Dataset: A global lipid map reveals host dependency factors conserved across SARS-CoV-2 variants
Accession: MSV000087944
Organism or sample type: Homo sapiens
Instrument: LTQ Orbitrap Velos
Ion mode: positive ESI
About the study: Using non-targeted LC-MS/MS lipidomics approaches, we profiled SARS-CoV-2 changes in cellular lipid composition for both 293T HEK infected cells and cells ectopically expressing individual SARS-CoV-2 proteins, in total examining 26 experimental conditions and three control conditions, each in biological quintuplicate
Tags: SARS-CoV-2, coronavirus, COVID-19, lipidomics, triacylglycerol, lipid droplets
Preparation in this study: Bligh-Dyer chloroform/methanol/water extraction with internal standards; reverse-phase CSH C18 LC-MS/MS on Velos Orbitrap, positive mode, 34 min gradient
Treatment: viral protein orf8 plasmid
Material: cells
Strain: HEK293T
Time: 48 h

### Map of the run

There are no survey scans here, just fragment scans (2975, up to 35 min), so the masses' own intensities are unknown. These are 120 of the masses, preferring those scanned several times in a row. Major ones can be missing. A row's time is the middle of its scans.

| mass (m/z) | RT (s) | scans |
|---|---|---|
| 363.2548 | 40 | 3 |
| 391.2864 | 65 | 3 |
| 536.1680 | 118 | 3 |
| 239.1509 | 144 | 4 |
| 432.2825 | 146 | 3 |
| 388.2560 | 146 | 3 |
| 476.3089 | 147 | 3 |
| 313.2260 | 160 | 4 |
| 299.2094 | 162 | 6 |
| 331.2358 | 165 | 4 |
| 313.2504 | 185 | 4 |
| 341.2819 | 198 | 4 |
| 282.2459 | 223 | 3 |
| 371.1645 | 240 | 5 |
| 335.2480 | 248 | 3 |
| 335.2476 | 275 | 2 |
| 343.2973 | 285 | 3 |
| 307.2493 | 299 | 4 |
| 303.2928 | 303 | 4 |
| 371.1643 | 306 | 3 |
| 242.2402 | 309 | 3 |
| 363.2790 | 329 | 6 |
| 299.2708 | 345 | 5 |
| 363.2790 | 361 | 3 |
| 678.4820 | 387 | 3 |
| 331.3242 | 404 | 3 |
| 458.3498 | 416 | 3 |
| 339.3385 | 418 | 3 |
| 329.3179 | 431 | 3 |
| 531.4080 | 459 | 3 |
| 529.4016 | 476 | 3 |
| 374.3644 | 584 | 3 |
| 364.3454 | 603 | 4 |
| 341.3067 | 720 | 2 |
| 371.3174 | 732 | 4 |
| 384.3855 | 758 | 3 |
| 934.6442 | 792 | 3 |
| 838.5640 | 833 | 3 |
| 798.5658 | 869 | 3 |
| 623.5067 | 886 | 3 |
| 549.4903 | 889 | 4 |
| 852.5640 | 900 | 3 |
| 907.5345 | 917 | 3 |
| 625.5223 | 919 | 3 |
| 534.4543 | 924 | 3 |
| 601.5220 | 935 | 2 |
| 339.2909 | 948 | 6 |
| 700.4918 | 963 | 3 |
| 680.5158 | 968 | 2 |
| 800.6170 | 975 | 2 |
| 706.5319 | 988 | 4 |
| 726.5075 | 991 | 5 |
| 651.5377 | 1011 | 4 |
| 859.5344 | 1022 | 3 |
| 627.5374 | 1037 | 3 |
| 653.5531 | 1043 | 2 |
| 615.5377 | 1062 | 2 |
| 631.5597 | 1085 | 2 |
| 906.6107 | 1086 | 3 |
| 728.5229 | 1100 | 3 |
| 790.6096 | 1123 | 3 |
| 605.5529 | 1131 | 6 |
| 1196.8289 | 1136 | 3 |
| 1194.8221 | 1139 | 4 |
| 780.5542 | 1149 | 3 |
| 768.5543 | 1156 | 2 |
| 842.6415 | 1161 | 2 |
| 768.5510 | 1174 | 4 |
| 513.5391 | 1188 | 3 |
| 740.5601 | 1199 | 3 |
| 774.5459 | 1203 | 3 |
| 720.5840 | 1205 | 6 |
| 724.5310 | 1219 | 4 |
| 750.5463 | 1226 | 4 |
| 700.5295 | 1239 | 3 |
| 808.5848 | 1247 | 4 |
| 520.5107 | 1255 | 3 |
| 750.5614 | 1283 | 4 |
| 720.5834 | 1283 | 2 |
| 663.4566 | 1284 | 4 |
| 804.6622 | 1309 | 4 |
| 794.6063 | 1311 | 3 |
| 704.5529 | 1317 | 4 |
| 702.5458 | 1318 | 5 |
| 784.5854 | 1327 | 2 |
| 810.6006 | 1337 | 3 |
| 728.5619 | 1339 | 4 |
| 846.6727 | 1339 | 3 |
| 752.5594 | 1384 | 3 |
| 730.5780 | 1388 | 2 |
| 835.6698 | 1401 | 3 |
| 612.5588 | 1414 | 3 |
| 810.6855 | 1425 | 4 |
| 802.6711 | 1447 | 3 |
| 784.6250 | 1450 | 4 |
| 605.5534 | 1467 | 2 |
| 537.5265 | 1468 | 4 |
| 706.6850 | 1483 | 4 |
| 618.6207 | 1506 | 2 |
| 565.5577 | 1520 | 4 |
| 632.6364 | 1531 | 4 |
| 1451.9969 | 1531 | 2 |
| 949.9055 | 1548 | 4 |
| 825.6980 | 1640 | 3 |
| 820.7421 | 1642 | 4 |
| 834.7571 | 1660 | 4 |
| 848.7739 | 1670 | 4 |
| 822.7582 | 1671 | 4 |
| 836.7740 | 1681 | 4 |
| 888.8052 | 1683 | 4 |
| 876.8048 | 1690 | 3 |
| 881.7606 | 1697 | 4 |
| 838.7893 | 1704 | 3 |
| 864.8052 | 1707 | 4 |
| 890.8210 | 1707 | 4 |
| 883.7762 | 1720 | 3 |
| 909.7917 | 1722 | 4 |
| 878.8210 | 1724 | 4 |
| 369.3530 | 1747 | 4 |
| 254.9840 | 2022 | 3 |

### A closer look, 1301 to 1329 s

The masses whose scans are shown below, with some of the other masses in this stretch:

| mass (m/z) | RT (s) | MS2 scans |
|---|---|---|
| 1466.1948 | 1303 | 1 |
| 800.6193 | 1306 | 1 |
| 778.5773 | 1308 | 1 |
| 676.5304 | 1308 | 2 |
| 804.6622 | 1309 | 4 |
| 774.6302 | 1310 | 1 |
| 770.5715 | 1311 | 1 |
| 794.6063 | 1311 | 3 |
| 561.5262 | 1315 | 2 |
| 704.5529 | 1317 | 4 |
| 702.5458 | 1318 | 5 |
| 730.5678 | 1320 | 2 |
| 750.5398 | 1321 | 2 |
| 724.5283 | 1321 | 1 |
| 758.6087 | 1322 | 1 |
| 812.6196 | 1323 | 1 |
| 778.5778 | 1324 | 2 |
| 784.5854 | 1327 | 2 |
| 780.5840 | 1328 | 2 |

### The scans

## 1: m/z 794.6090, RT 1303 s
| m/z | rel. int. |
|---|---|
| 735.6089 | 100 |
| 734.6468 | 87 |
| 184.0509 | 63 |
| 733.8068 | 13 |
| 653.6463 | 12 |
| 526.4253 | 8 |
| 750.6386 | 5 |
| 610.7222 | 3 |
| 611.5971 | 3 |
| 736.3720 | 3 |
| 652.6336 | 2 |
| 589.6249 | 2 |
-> Tentative composition C46H85NO7P+. This scan alone may not settle the call.
Annotated peaks:
526.4253 C27H61NO6P+
735.6089 C45H84O5P+ (loss of CHNO2)

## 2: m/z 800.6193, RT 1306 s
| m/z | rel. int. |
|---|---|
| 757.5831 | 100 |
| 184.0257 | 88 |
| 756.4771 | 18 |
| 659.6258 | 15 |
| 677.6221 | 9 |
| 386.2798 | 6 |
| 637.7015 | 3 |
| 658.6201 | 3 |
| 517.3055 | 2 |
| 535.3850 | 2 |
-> Tentative composition C45H87NO8P+. This scan alone may not settle the call. Much of the strong signal is not assigned to this ion.

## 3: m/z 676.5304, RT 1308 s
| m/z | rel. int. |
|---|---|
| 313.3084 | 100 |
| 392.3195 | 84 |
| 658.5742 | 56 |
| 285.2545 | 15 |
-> Ion formula C37H75NO7P+; adduct and structure open. This scan alone may not settle the call. Much of the strong signal is not assigned to this ion.

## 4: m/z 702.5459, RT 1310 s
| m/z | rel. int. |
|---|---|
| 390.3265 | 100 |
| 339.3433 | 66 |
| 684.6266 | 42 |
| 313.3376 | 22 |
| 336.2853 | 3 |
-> Ion formula C39H77NO7P+; adduct and structure open. This scan alone may not settle the call. Much of the strong signal is not assigned to this ion.

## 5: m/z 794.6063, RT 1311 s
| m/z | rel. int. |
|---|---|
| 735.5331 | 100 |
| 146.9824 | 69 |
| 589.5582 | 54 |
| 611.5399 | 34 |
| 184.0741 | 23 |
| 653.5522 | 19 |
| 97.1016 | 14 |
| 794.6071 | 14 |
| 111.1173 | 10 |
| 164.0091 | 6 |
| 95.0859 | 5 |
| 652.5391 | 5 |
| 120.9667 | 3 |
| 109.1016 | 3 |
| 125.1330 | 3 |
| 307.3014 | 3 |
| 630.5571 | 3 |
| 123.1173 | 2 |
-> A weak lead: PC O-36:2, C44H86NO7P, [M+Na]+.
Annotated peaks:
95.0859 C7H11+
97.1016 C7H13+
111.1173 C8H15+
146.9824 C2H5NaO4P+
164.0091 C2H8NNaO4P+
589.5582 C39H73O3+
611.5399 C39H72NaO3+ (loss of C5H14NO4P)
735.5331 C41H77NaO7P+ (loss of C3H9N)
794.6071 C44H86NNaO7P+ precursor

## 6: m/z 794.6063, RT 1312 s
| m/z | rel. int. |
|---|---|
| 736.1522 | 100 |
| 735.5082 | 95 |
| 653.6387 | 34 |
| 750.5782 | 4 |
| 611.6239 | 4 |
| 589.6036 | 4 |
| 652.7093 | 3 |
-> Ion formula C44H86NNaO7P+; adduct and structure open. This scan alone may not settle the call. Much of the strong signal is not assigned to this ion.

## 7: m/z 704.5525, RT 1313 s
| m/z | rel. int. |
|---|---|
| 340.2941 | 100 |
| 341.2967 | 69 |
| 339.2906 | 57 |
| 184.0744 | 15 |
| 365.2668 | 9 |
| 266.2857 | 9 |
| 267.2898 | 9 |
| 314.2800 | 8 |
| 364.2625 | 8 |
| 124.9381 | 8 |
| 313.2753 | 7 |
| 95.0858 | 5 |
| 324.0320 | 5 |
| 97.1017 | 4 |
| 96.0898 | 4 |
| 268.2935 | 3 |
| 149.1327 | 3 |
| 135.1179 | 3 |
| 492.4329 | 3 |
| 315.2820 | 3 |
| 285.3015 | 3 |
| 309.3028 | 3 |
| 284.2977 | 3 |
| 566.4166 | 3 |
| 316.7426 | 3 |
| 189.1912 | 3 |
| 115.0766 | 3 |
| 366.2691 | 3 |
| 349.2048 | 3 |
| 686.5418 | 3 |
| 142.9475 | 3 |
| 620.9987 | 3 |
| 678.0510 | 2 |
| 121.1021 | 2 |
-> Tentative composition C39H77NO7P+. The selected precursor is its M+2 isotope peak.

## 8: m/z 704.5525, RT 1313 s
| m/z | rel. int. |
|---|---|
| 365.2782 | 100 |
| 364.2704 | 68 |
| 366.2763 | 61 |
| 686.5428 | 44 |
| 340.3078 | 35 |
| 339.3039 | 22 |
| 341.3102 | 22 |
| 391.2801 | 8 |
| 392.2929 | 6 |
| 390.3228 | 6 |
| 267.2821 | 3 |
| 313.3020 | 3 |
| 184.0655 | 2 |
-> Ion formula C39H77NO7P+; adduct and structure open. The selected precursor is its M+2 isotope peak.

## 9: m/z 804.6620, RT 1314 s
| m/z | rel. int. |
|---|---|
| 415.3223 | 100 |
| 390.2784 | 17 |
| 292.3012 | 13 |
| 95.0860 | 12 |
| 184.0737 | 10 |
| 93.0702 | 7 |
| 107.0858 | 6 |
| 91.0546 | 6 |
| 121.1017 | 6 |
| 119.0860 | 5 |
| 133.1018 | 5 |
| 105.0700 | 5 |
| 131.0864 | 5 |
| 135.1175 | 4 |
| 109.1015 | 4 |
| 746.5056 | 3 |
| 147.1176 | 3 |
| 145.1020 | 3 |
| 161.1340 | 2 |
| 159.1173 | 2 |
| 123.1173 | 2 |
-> By mass alone: 121.1017 C9H13+, 119.0860 C9H11+, 107.0858 C8H11+, 95.0860 C7H11+, 93.0702 C7H9+, 91.0546 C7H7+.

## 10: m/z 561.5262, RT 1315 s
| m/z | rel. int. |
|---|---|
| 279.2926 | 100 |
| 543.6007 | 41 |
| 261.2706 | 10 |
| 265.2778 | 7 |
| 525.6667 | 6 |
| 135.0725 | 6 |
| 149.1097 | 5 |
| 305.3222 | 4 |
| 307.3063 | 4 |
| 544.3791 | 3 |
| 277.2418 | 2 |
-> Tentative composition C37H69O3+. This scan alone may not settle the call. Much of the strong signal is not assigned to this ion.

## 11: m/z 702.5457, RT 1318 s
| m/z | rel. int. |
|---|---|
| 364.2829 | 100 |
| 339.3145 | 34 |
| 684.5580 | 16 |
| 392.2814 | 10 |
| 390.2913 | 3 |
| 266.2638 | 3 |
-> Tentative composition C39H77NO7P+. This scan alone may not settle the call.

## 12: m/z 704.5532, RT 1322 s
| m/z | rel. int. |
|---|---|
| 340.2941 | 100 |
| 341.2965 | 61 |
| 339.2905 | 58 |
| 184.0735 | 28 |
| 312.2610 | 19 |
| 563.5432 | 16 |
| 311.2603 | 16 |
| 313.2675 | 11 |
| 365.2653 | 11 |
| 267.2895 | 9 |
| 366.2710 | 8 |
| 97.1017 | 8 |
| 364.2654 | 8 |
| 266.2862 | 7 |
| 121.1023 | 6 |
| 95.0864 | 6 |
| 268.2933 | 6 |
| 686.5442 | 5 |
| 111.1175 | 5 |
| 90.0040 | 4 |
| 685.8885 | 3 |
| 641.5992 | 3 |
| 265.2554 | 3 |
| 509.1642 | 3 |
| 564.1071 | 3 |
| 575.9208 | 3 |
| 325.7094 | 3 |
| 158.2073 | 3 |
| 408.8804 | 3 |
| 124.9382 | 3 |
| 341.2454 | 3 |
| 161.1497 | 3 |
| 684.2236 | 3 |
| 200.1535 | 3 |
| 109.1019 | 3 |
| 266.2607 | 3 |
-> By mass alone: 121.1023 C9H13+, 97.1017 C7H13+, 95.0864 C7H11+.

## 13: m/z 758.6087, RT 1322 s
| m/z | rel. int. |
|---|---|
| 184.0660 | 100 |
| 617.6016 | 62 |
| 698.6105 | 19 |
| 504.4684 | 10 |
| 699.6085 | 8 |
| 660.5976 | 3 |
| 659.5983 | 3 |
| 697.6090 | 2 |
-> A weak lead: PE 38:0, C43H86NO8P, [M+H-H2O]+.
Annotated peaks:
617.6016 C38H82O3P+ (loss of C5H3NO4)
699.6085 C42H84O5P+ (loss of CHNO2)

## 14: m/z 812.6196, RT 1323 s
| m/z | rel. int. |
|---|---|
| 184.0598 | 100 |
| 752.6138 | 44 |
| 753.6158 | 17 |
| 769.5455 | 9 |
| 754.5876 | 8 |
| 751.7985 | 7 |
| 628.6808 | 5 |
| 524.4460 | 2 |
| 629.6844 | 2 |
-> Tentative composition C46H87NO8P+.

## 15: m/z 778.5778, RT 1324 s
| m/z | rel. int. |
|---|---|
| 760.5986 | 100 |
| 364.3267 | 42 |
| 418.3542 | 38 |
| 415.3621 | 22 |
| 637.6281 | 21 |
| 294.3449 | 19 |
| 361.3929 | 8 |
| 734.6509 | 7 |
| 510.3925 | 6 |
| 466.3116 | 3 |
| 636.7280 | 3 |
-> Tentative composition C45H81NO7P+. Much of the strong signal is not assigned to this ion.

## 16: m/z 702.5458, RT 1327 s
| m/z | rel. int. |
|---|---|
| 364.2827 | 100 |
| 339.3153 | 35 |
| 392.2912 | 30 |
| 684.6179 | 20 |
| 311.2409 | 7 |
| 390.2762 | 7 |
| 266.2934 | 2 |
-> Tentative composition C39H77NO7P+. This scan alone may not settle the call.

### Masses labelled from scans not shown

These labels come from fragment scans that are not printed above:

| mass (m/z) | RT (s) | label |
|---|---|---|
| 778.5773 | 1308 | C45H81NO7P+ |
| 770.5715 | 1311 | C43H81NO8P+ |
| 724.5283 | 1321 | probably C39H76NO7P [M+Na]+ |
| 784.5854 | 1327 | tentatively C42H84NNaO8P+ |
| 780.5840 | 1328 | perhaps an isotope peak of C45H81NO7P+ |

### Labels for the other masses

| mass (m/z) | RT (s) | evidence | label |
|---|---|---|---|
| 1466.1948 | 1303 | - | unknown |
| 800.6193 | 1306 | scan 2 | tentatively C45H87NO8P+ (the spectrum may be mixed) |
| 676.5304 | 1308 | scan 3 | probably C37H75NO7P+ (the spectrum may be mixed) |
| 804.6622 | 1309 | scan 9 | unknown |
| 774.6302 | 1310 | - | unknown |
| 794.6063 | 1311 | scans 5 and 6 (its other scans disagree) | tentatively PC O-36:2, C44H86NO7P [M+Na]+ |
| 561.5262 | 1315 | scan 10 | tentatively C37H69O3+ (the spectrum may be mixed) |
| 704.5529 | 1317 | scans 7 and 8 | perhaps an isotope peak of C39H77NO7P+ |
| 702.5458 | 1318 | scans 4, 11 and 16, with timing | probably [M+H]+ of the molecule that gives 724.5283 (C39H76NO7P) |
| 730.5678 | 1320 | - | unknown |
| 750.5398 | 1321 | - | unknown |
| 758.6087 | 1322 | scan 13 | tentatively PE 38:0, C43H86NO8P [M+H-H2O]+ |
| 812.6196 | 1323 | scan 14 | tentatively C46H87NO8P+ |
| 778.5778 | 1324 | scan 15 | tentatively C45H81NO7P+ (the spectrum may be mixed) |

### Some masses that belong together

- At 1321 s, 2 masses probably come from one molecule, C39H76NO7P: 724.5283 [M+Na]+ and 702.5458 [M+H]+.